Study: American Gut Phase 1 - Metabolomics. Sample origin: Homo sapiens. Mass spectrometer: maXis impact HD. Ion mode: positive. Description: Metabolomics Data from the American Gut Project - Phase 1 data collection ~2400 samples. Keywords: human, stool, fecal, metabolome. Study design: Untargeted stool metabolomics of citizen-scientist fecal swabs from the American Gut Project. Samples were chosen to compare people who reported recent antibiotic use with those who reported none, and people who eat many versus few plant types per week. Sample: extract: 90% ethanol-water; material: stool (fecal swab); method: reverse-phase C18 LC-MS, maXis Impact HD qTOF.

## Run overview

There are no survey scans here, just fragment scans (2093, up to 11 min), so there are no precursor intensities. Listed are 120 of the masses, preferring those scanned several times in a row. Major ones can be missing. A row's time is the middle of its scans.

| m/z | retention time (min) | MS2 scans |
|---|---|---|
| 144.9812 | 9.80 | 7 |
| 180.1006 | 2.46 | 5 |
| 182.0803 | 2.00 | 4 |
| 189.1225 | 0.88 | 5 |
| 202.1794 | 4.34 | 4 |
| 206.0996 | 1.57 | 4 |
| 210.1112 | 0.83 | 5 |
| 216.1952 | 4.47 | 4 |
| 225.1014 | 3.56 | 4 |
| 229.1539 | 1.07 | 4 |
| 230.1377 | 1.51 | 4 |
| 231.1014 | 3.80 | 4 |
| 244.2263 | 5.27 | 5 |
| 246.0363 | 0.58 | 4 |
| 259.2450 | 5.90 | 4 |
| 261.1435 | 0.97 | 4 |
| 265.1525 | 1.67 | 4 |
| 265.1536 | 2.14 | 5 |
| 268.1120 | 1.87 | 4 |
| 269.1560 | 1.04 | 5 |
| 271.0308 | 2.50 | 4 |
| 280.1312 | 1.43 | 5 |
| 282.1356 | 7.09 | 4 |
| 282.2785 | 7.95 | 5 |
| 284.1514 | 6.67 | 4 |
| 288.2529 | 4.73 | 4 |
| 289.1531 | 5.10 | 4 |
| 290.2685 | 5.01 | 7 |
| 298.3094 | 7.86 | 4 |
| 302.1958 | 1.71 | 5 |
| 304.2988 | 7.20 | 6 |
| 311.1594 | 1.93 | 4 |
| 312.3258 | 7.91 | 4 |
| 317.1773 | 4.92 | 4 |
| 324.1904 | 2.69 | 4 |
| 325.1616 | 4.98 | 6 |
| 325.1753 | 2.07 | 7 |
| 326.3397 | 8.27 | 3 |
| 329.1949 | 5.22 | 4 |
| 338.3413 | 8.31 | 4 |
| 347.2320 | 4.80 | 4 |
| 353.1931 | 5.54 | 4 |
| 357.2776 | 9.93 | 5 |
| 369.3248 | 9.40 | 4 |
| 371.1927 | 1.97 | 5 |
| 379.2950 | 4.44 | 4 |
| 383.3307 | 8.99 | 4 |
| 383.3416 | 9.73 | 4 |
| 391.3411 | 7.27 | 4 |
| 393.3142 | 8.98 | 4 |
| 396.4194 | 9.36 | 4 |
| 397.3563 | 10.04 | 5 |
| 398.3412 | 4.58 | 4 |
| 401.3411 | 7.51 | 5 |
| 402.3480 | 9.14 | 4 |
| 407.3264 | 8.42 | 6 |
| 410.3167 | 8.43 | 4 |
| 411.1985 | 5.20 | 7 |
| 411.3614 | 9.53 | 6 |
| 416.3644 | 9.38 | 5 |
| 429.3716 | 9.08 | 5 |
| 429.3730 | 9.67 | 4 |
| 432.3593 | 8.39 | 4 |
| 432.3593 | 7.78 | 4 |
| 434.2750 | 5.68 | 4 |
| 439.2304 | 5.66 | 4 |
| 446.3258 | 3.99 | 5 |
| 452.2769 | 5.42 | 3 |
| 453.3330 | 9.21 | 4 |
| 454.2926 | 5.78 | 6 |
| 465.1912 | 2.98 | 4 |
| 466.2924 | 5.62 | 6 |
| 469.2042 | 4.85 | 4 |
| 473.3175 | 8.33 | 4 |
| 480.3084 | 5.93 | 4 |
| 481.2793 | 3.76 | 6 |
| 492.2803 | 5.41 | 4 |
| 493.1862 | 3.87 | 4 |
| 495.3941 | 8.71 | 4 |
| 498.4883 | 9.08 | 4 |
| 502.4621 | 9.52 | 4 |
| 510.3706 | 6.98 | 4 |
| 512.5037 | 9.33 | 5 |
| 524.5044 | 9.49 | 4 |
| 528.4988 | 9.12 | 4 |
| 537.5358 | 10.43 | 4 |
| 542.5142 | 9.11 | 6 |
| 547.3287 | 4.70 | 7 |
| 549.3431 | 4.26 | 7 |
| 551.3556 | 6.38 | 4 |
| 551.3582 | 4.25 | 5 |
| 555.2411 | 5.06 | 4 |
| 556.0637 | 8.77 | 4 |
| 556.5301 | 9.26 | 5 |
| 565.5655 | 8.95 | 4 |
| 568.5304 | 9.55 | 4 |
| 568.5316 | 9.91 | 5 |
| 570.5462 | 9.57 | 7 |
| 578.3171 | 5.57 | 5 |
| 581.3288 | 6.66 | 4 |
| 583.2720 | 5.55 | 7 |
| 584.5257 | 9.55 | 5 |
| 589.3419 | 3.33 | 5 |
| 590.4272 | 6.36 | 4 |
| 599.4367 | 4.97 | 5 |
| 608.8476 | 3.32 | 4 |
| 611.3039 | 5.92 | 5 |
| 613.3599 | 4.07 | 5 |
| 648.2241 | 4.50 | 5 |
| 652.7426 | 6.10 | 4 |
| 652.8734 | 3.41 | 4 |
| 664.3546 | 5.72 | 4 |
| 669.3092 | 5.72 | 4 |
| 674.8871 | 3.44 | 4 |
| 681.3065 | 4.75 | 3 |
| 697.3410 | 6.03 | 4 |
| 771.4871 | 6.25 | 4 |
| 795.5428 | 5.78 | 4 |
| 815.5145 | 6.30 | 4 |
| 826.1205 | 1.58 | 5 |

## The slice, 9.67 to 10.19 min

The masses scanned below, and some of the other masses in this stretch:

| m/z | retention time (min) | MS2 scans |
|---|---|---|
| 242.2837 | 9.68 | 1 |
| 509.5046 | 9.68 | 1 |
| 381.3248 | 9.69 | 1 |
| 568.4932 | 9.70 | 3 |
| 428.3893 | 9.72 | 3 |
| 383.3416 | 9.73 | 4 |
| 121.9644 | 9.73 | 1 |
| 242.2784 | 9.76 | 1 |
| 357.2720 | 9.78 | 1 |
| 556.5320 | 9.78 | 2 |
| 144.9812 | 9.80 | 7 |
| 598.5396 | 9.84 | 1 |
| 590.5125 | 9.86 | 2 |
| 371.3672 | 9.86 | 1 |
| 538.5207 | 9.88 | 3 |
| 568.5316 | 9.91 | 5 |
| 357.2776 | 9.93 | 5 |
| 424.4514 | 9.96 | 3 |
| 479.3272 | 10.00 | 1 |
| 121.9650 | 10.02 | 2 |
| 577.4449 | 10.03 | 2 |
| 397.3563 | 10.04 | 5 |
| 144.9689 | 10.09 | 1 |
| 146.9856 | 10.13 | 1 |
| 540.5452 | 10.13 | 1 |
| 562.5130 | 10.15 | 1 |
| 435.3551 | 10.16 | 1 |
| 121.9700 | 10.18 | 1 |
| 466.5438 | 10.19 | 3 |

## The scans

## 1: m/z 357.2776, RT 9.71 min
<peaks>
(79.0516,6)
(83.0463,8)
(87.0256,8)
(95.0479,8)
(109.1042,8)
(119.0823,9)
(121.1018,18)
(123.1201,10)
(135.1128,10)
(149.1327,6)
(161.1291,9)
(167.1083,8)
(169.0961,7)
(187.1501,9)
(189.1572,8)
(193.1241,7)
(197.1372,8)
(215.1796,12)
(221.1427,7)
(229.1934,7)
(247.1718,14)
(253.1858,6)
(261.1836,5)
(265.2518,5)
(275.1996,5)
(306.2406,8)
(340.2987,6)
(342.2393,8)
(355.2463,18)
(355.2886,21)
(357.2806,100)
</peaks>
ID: Small ions: 149.1327 C11H17+, 121.1018 C9H13+. No formula scored well. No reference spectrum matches.

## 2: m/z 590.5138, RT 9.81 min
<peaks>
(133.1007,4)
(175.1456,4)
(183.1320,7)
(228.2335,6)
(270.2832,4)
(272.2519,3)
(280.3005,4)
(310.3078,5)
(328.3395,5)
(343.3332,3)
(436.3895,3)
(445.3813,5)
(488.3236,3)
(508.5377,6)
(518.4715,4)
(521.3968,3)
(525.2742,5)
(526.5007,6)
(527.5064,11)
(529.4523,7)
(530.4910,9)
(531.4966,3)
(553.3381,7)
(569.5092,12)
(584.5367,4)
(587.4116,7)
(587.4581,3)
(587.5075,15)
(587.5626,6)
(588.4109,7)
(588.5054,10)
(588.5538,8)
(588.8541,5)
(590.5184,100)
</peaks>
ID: Losses from the precursor: C2H4O2 to 530.4910. Small ions: 133.1007 C10H13+. No formula scored well. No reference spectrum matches.

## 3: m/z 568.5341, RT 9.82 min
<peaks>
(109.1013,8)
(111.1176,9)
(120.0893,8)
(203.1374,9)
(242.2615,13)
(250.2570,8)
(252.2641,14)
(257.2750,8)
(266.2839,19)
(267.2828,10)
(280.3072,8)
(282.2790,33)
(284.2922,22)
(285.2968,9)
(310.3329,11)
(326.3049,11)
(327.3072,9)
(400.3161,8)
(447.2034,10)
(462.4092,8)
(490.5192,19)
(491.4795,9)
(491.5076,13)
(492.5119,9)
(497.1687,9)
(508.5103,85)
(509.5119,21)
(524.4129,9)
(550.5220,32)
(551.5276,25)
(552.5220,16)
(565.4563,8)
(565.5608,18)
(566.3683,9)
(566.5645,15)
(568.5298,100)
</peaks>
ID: Losses from the precursor: H2O to 550.5220, C2H4O2 to 508.5103. Small ions: 109.1013 C8H13+. No formula scored well. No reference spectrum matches.

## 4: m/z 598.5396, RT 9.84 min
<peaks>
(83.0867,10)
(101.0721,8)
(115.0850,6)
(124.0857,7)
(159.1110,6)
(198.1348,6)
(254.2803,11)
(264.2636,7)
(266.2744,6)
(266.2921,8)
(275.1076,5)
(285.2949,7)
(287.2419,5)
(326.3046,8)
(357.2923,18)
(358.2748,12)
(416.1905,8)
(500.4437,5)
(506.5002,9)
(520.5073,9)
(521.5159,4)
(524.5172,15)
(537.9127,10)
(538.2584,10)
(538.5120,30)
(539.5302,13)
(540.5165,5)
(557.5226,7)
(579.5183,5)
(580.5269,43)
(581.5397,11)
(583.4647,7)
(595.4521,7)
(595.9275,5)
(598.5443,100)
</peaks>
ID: Losses from the precursor: H2O to 580.5269. Small ions: 115.0850 C5H11N2O+. No formula scored well. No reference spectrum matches.

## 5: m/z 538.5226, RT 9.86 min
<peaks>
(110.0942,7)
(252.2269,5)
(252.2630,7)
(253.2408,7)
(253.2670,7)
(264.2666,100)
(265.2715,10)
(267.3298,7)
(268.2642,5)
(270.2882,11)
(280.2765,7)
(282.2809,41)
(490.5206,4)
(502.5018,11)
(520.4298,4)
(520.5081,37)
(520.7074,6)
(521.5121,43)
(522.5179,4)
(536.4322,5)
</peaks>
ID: Losses from the precursor: H2O to 520.5081, 2 H2O to 502.5018. Assigned product ions: 520.5081 C34H66NO2+, 264.2666 C18H34N+. Tentatively the lipid Cer 34:1;O2 (C34H67NO3, [M+H]+).

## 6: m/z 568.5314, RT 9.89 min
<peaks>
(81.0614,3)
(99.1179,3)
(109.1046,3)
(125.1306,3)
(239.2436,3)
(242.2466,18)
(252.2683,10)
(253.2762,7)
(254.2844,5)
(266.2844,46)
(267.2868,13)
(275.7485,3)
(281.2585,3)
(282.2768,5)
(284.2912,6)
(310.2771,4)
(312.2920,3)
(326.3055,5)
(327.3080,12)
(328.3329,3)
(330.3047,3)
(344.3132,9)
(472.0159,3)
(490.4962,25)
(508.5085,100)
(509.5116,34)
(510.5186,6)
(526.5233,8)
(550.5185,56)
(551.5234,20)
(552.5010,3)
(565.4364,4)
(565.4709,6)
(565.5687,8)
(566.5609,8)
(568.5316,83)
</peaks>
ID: Losses from the precursor: H2O to 550.5185, C2H4O2 to 508.5085. Best ion formula, uncertain: C35H70NO4+. This scan alone may not settle the call.
Possible structures for C35H69NO4 [M+H]+ (probability):
CCCCCCCCCCCCCC=CC(O)C(CO)NC(=O)CCCCCCCCCCCCCCCOC (0.22)
not listed (0.78)

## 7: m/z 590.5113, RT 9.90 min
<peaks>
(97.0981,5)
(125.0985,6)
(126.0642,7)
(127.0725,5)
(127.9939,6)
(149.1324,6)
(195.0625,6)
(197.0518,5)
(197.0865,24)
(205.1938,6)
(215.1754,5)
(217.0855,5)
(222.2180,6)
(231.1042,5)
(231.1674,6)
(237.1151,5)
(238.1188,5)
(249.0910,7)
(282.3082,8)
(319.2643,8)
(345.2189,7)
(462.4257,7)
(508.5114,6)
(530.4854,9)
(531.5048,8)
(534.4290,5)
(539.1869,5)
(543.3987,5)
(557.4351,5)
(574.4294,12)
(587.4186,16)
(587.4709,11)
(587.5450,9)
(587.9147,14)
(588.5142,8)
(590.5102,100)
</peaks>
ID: Best ion formula, uncertain: C35H69NNaO4+. This ion alone may not settle the call.

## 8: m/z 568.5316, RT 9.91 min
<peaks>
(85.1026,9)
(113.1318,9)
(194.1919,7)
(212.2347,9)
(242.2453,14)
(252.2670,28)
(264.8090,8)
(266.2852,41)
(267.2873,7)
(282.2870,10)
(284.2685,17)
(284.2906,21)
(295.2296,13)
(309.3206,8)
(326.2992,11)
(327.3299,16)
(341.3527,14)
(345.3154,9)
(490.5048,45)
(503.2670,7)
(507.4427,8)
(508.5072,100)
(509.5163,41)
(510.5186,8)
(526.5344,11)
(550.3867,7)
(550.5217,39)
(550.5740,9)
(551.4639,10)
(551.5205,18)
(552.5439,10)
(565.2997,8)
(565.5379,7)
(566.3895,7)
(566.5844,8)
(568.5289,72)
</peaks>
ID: Losses from the precursor: H2O to 550.5217, C2H4O2 to 508.5072. Peaks explained: 508.5072 C33H66NO2+, 252.2670 C17H34N+, 242.2453 C15H32NO+. Best ion formula, uncertain: C35H70NO4+.

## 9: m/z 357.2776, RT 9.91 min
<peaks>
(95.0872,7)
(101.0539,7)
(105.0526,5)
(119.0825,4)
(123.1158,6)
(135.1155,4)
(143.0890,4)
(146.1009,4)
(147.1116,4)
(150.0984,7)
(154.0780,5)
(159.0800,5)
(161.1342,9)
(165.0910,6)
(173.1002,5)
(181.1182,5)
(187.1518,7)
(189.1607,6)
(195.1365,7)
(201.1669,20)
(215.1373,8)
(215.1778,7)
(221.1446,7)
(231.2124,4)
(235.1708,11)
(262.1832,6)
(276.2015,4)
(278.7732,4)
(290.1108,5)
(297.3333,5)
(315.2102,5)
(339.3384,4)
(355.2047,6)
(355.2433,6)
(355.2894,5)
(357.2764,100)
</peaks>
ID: Best ion formula, uncertain: C24H37O2+.

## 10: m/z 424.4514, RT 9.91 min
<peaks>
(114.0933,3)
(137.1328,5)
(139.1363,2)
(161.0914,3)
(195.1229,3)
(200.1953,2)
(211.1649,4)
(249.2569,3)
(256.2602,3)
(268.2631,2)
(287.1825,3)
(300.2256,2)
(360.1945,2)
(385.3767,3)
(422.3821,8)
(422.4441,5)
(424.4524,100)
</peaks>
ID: Best ion formula, uncertain: C28H58NO+. This scan alone may not settle the call.

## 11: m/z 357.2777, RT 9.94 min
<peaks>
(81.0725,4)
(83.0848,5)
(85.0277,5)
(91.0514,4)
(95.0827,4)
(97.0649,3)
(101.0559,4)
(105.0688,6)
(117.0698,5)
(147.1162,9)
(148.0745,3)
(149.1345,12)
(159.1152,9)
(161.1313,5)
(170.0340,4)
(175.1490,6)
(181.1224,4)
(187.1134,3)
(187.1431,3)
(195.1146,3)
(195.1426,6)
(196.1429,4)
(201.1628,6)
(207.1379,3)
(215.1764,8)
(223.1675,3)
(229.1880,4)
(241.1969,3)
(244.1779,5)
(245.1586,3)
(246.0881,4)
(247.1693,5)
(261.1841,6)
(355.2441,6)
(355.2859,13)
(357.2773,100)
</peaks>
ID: Fragments: 159.1152 C12H15+, 147.1162 C11H15+. Best ion formula, uncertain: C24H37O2+.

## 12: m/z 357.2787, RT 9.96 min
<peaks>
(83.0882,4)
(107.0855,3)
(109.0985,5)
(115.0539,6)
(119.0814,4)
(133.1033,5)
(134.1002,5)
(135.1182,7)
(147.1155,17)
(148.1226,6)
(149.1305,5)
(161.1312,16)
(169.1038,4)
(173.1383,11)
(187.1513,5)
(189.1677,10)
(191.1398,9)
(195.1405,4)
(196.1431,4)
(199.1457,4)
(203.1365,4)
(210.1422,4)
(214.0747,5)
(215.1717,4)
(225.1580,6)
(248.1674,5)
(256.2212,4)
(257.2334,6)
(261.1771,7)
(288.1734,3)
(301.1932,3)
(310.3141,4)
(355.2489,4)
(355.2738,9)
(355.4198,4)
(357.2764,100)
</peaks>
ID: Assigned ions: 199.1457 C15H19+, 161.1312 C12H17+, 149.1305 C11H17+, 147.1155 C11H15+, 115.0539 C9H7+, 107.0855 C8H11+. Ion formula C24H37O2+; adduct and structure open.

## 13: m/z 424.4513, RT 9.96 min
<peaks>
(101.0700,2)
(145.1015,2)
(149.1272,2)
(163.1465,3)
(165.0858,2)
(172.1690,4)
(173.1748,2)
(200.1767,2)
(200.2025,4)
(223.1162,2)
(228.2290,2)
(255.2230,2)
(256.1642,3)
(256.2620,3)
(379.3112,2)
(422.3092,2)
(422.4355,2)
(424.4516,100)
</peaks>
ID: Best ion formula, uncertain: C28H58NO+. This scan alone may not settle the call.

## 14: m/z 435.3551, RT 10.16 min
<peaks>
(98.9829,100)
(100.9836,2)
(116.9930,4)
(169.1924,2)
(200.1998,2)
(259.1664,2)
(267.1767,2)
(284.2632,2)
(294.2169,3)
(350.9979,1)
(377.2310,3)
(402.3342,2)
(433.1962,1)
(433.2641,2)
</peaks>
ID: Tentatively Tris(2-ethylhexyl)phosphate, CCCCC(CC)COP(=O)(OCC(CC)CCCC)OCC(CC)CCCC (C24H51O4P, [M+H]+). This scan alone may not settle the call.
Possible structures for C24H51O4P [M+H]+ (probability):
Tris(2-ethylhexyl)phosphate, CCCCC(CC)COP(=O)(OCC(CC)CCCC)OCC(CC)CCCC (0.55)
didodecyl hydrogen phosphate, CCCCCCCCCCCCOP(=O)(O)OCCCCCCCCCCCC (0.04)
trioctyl phosphate, CCCCCCCCOP(=O)(OCCCCCCCC)OCCCCCCCC (0.03)
not listed (0.38)

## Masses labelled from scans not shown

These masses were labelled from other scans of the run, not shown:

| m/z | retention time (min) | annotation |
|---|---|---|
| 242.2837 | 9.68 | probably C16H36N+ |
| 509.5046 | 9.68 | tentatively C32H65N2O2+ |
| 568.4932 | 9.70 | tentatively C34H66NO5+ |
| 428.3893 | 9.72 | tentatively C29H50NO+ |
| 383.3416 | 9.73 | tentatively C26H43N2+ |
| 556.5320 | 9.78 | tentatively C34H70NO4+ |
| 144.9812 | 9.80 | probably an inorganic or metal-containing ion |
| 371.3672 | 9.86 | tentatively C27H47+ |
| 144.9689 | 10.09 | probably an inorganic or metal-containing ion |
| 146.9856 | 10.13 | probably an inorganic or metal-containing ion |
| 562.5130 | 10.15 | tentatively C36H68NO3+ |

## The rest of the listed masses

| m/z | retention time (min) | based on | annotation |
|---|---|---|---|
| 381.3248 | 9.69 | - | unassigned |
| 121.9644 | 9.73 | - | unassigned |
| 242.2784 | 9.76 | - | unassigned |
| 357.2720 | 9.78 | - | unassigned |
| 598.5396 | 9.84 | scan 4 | unassigned |
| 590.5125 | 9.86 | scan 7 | tentatively C35H69NNaO4+ |
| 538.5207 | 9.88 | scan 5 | tentatively Cer 34:1;O2, C34H67NO3 [M+H]+ |
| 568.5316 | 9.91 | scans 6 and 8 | tentatively C35H70NO4+ |
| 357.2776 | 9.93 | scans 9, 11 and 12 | tentatively C24H37O2+ |
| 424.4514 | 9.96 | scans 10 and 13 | tentatively C28H58NO+ |
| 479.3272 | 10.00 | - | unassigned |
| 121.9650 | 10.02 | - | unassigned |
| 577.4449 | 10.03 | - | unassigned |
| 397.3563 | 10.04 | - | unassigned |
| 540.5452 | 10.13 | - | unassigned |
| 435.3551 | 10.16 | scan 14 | tentatively Tris(2-ethylhexyl)phosphate, C24H51O4P [M+H]+, usually a lab contaminant |
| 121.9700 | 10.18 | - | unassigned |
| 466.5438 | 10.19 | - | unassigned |